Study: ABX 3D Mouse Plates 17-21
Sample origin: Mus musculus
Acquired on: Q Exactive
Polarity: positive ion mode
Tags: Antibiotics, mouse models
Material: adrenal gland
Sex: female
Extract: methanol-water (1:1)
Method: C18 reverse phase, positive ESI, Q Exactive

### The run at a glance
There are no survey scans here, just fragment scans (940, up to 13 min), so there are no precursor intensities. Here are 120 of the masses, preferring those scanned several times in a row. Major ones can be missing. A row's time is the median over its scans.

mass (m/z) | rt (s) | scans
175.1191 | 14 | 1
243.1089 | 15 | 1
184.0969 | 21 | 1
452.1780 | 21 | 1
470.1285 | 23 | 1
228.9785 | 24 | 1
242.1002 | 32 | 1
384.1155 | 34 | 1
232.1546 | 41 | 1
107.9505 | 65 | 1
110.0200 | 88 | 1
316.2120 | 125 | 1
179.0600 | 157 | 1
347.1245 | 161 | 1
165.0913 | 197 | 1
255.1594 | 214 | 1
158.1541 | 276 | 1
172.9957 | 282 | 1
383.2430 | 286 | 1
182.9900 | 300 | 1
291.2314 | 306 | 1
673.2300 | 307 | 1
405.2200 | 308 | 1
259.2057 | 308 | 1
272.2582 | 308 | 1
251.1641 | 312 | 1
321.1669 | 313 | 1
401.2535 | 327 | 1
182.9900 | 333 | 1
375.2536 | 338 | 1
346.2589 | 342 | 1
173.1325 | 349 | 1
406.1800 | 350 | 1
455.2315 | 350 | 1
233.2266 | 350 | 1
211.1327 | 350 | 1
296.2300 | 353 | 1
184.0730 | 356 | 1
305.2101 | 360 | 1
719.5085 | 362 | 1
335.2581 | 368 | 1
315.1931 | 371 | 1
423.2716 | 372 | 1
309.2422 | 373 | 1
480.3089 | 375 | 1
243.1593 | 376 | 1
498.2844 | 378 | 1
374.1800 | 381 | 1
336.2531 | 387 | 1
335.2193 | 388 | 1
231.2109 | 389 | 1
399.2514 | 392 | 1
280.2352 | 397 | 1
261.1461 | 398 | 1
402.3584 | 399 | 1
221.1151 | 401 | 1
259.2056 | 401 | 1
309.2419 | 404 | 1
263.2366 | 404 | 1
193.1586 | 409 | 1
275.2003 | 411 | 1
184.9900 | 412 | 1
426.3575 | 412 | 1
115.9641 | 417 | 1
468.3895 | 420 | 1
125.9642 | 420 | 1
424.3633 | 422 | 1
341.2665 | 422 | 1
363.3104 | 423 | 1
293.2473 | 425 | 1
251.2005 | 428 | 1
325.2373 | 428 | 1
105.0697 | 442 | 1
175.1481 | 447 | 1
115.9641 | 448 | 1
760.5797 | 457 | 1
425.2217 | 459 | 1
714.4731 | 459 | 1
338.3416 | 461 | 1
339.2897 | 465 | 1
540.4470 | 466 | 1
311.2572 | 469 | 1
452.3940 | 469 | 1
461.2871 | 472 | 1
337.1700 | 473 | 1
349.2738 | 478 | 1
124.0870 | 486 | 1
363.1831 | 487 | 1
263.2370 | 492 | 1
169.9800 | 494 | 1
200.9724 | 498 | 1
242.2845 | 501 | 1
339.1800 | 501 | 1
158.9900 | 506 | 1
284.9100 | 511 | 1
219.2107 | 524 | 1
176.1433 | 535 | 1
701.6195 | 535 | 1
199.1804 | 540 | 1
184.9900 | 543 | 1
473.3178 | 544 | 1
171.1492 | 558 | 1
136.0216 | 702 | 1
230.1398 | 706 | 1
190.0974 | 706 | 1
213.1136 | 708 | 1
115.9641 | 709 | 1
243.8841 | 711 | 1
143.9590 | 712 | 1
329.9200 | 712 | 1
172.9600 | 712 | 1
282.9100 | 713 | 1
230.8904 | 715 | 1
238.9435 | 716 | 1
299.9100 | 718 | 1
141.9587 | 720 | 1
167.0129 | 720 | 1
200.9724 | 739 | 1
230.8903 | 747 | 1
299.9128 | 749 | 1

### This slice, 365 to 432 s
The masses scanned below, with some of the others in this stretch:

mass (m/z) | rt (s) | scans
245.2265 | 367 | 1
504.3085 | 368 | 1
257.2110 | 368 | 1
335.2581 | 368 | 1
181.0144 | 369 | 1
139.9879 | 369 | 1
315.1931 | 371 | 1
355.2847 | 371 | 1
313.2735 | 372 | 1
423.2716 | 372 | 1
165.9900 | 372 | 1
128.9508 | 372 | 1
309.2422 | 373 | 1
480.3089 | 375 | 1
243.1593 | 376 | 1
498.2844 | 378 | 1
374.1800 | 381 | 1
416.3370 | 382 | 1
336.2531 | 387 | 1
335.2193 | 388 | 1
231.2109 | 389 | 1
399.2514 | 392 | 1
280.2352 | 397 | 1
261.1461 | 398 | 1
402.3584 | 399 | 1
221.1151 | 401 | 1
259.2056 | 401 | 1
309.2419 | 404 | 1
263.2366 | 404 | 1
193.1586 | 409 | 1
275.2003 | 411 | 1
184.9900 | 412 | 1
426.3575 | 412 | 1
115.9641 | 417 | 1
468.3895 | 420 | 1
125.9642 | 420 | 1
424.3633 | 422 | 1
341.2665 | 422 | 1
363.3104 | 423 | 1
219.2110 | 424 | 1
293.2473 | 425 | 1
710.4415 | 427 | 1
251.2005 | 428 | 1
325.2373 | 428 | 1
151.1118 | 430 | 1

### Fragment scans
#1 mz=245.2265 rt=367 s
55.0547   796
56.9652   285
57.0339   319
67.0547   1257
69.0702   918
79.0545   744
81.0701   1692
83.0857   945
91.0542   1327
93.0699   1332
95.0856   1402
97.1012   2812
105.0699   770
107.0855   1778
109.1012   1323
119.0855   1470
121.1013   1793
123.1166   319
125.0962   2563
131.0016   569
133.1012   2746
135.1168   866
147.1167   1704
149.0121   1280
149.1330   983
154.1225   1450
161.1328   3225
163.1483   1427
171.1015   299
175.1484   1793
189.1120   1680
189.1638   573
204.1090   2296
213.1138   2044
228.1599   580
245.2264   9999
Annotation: The ion is C18H29+. Confidence 1.00.
Assigned peaks:
  245.2264 = C18H29+ (precursor)
  189.1638 = C14H21+ (C4H8 lost)
  175.1484 = C13H19+ (C5H10 lost)
  163.1483 = C12H19+ (C6H10 lost)
  161.1328 = C12H17+ (C6H12 lost)
  149.1330 = C11H17+ (C7H12 lost)
  147.1167 = C11H15+ (C7H14 lost)
  135.1168 = C10H15+
  133.1012 = C10H13+
  123.1166 = C9H15+
  121.1013 = C9H13+
  119.0855 = C9H11+
  109.1012 = C8H13+
  107.0855 = C8H11+
  105.0699 = C8H9+
  97.1012 = C7H13+
  95.0856 = C7H11+
  93.0699 = C7H9+
  91.0542 = C7H7+
  83.0857 = C6H11+
  81.0701 = C6H9+
  79.0545 = C6H7+
  69.0702 = C5H9+
  67.0547 = C5H7+
  55.0547 = C4H7+
Candidates for C18H30O [M+H-H2O]+, with the chance of each:
  octadeca-7,9,12,15-tetraen-6-ol, CCC=CCC=CCC=CC=CC(O)CCCCC: 0.15
  octadeca-4,6,9,12-tetraen-3-ol, CCCCCC=CCC=CCC=CC=CC(O)CC: 0.05
  octadeca-3,5,9,12-tetraen-7-ol, CCC=CC=CC(O)CC=CCC=CCCCCC: 0.05
  other: 0.75

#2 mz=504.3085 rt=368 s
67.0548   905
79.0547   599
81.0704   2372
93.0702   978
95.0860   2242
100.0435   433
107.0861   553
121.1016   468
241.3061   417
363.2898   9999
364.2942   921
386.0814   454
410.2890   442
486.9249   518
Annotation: [M+H]+ of LPE 20:3, C25H46NO7P (rule-based lipid annotation). Double-bond position and branching are not determined.
Assigned peaks:
  363.2898 = C23H39O3+
  121.1016 = C9H13+
  107.0861 = C8H11+
  95.0860 = C7H11+
  93.0702 = C7H9+
  81.0704 = C6H9+
  79.0547 = C6H7+
  67.0548 = C5H7+

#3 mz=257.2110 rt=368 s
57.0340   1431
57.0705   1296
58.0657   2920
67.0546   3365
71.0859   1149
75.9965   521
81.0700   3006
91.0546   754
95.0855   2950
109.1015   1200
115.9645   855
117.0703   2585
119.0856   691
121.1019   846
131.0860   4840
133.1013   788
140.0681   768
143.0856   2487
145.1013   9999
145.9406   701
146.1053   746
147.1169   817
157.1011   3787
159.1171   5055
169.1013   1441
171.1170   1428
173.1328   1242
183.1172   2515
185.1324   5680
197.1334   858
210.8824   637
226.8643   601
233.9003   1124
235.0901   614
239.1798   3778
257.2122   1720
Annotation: Tentative composition C15H29O3+.

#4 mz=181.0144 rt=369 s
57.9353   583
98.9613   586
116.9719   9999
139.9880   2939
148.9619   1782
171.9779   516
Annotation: Reads as inorganic or metal-containing ion. Confidence 0.80.

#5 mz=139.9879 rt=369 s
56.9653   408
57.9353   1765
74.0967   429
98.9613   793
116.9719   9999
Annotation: Reads as inorganic or metal-containing ion. This scan alone may not settle the call. Confidence 0.78.

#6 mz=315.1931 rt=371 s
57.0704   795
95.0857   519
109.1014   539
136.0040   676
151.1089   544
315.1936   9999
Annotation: Tentative composition C18H28NaO3+. Confidence 0.85.
Assigned peaks:
  315.1936 = C18H28NaO3+ (precursor)
  151.1089 = C8H16NaO+
  109.1014 = C8H13+
  95.0857 = C7H11+
  57.0704 = C4H9+
Candidates for C18H28O3 [M+Na]+, with the chance of each:
  ethyl 2-hydroxy-6-nonylbenzoate, CCCCCCCCCc1cccc(O)c1C(=O)OCC: 0.05
  (3-tert-butyl-4-hydroxyphenyl) 2-ethylhexanoate, CCCCC(CC)C(=O)Oc1ccc(O)c(C(C)(C)C)c1: 0.04
  6-undecylsalicylic acid, CCCCCCCCCCCc1cccc(O)c1C(=O)O: 0.03
  other: 0.88

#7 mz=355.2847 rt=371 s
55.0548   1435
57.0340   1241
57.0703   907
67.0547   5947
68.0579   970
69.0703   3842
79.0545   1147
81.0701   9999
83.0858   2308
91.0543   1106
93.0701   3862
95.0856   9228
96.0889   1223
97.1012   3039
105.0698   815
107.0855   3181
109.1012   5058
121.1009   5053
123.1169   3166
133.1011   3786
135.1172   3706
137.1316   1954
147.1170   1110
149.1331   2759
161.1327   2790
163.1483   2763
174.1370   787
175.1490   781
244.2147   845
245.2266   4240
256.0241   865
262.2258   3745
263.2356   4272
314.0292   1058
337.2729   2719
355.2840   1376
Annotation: Likely formula C21H38O4 ([M+H]+, ion C21H39O4+). Confidence 0.95.
Assigned peaks:
  355.2840 = C21H39O4+ (precursor)
  337.2729 = C21H37O3+ (H2O lost)
  245.2266 = C18H29+
  175.1490 = C13H19+
  163.1483 = C12H19+
  161.1327 = C12H17+
  149.1331 = C11H17+
  147.1170 = C11H15+
  137.1316 = C10H17+
  135.1172 = C10H15+
  133.1011 = C10H13+
  123.1169 = C9H15+
  121.1009 = C9H13+
  109.1012 = C8H13+
  107.0855 = C8H11+
  105.0698 = C8H9+
  97.1012 = C7H13+
  95.0856 = C7H11+
  93.0701 = C7H9+
  91.0543 = C7H7+
  83.0858 = C6H11+
  81.0701 = C6H9+
  79.0545 = C6H7+
  69.0703 = C5H9+
  67.0547 = C5H7+
  57.0703 = C4H9+
  57.0340 = C3H5O+
  55.0548 = C4H7+

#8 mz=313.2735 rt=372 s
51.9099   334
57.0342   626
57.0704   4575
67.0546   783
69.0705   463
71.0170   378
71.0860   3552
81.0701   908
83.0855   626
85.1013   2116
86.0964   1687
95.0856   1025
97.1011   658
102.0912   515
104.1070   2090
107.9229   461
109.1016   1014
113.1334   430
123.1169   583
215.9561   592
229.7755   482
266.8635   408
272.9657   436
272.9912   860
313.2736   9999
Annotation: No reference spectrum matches. Formula: undetermined. By mass alone: 123.1169 C9H15+, 109.1016 C8H13+, 104.1070 C5H14NO+, 102.0912 C5H12NO+, 97.1011 C7H13+, 95.0856 C7H11+, 86.0964 C5H12N+, 85.1013 C6H13+, 83.0855 C6H11+, 81.0701 C6H9+, 71.0860 C5H11+, 69.0705 C5H9+, 67.0546 C5H7+, 57.0704 C4H9+. Commonly read as 104.1070 (choline), 86.0964 (leucine or isoleucine immonium), though other structures fit.

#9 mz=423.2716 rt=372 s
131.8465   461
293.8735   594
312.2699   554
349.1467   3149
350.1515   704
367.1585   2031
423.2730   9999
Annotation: The ion is C22H40NaO6+. Another ion of the same compound would help confirm this.

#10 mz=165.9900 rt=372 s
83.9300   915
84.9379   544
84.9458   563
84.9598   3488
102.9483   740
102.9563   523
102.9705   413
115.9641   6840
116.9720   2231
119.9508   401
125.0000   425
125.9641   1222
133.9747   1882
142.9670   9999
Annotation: Reads as inorganic or metal-containing ion. Confidence 0.80.

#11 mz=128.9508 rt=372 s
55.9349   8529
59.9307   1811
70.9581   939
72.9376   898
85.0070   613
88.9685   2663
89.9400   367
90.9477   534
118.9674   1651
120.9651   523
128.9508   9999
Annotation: Reads as inorganic or metal-containing ion. Confidence 0.80.

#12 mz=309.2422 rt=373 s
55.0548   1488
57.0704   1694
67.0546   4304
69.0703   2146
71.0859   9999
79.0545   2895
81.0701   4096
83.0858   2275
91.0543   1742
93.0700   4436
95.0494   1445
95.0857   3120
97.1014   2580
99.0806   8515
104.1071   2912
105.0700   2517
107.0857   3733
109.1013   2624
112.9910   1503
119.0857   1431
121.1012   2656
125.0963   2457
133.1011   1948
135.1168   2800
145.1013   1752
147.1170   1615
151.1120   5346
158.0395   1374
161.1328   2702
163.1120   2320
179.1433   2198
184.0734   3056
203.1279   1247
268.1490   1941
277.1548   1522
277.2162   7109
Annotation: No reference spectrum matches. Formula: undetermined. Mass differences fit CH4O to 277.2162. By mass alone: 163.1120 C11H15O+, 161.1328 C12H17+, 151.1120 C10H15O+, 147.1170 C11H15+, 135.1168 C10H15+, 133.1011 C10H13+, 125.0963 C8H13O+, 121.1012 C9H13+, 119.0857 C9H11+, 109.1013 C8H13+, 107.0857 C8H11+, 105.0700 C8H9+, 104.1071 C5H14NO+, 99.0806 C6H11O+, 97.1014 C7H13+, 95.0857 C7H11+, 95.0494 C6H7O+, 93.0700 C7H9+, 91.0543 C7H7+, 83.0858 C6H11+, 81.0701 C6H9+, 79.0545 C6H7+, 71.0859 C5H11+, 69.0703 C5H9+, 67.0546 C5H7+, 57.0704 C4H9+, 55.0548 C4H7+. Commonly read as 104.1071 (choline), 91.0543 (benzyl or tropylium), though other structures fit.

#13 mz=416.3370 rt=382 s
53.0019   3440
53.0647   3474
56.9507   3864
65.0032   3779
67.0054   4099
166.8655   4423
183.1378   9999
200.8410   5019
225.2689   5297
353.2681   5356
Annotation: Tentative composition C23H46NO5+. Confidence 0.72.
Assigned peaks:
  353.2681 = C21H37O4+
  183.1378 = C11H19O2+
  67.0054 = C3HNO+•
  65.0032 = C4HO+
  53.0019 = C3HO+
Candidates for C23H42O5 [M+NH4]+, with the chance of each:
  diethyl 2,2,14,14-tetramethyl-8-oxopentadecanedioate, CCOC(=O)C(C)(C)CCCCCC(=O)CCCCCC(C)(C)C(=O)OCC: 0.16
  other: 0.84

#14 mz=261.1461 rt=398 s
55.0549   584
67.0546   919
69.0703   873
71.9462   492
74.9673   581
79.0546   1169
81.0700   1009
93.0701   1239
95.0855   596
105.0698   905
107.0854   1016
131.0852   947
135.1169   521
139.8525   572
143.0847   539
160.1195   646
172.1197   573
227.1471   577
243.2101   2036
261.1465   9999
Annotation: The ion is C14H22NaO3+. Another ion of the same compound would help confirm this. Confidence 0.93.
Assigned peaks:
  261.1465 = C14H22NaO3+ (precursor)
  143.0847 = C11H11+
  135.1169 = C10H15+
  131.0852 = C10H11+
  107.0854 = C8H11+
  105.0698 = C8H9+
  95.0855 = C7H11+
  93.0701 = C7H9+
  81.0700 = C6H9+
  79.0546 = C6H7+
  69.0703 = C5H9+
  67.0546 = C5H7+
  55.0549 = C4H7+

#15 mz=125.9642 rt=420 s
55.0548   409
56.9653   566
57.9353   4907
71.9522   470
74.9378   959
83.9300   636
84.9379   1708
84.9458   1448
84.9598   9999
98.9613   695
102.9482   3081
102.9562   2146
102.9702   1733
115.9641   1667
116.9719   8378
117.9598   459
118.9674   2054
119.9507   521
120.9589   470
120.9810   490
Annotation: Reads as inorganic or metal-containing ion. Confidence 0.80.

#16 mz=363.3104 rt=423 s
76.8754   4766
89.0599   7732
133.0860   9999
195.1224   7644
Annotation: [M+H]+ of C20H42O5; a weak lead is 3,6,9,12-Tetraoxatetracosan-1-ol, CCCCCCCCCCCCOCCOCCOCCOCCO or something close to it. Confidence 0.63. Class: Organooxygen compounds.
Assigned peaks:
  195.1224 = C8H19O5+

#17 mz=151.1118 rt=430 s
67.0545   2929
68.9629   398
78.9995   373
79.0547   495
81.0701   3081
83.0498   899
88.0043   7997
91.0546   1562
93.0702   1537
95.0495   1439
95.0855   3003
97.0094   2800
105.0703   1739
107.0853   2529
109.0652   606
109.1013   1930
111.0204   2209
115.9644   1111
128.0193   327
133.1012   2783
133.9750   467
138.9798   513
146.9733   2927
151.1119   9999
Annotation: The ion is C10H15O+. Confidence 1.00.
Assigned peaks:
  151.1119 = C10H15O+ (precursor)
  133.1012 = C10H13+ (H2O lost)
  109.1013 = C8H13+ (C2H2O lost)
  109.0652 = C7H9O+ (C3H6 lost)
  107.0853 = C8H11+ (C2H4O lost)
  105.0703 = C8H9+ (C2H6O lost)
  95.0855 = C7H11+ (C3H4O lost)
  95.0495 = C6H7O+ (C4H8 lost)
  93.0702 = C7H9+ (C3H6O lost)
  91.0546 = C7H7+ (C3H8O lost)
  83.0498 = C5H7O+ (C5H8 lost)
  81.0701 = C6H9+ (C4H6O lost)
  79.0547 = C6H7+ (C4H8O lost)
  67.0545 = C5H7+ (C5H8O lost)
Candidates for C10H16O2 [M+H-H2O]+, with the chance of each:
  (5-pentylfuran-2-yl)methanol, CCCCCc1ccc(CO)o1: 0.05
  other: 0.95

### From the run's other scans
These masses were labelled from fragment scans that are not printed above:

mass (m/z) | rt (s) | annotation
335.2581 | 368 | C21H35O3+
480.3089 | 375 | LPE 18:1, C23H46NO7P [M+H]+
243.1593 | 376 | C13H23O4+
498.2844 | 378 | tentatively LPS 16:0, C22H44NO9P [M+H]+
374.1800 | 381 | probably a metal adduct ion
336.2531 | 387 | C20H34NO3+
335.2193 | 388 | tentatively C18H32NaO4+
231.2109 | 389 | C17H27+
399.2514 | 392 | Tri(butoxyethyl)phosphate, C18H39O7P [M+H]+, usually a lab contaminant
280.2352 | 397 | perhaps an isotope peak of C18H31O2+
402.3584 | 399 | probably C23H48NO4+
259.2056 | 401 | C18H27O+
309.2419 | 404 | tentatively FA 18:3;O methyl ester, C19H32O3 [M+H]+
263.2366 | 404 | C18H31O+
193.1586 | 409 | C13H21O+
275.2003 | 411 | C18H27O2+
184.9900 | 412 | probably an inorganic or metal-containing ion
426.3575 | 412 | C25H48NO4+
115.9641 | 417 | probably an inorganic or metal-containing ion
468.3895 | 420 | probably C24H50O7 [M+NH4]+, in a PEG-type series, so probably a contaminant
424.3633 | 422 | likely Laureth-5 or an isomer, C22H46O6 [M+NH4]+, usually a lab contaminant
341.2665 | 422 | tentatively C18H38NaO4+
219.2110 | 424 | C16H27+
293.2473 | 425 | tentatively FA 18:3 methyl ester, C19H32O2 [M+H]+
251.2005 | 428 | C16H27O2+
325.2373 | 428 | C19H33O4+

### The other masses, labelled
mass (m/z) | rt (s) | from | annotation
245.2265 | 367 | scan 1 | C18H29+
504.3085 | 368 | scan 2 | LPE 20:3, C25H46NO7P [M+H]+
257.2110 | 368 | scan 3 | tentatively C15H29O3+
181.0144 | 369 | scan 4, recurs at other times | probably an inorganic or metal-containing ion (perhaps background, or a peak's tail)
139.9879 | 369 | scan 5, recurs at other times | probably an inorganic or metal-containing ion (perhaps background, or a peak's tail)
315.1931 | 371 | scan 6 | tentatively C18H28NaO3+
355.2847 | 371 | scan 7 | probably C21H38O4 [M+H]+
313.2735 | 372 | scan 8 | unassigned
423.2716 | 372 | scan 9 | probably C22H40NaO6+
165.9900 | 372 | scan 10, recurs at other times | probably an inorganic or metal-containing ion (perhaps background, or a peak's tail)
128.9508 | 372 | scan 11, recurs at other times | probably an inorganic or metal-containing ion (perhaps background, or a peak's tail)
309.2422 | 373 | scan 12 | unassigned
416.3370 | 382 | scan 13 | tentatively C23H46NO5+
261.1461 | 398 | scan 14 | probably C14H22NaO3+
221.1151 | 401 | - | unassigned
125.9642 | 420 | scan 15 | probably an inorganic or metal-containing ion
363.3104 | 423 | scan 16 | tentatively 3,6,9,12-Tetraoxatetracosan-1-ol or an isomer, C20H42O5 [M+H]+, usually a lab contaminant
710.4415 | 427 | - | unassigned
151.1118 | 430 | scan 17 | C10H15O+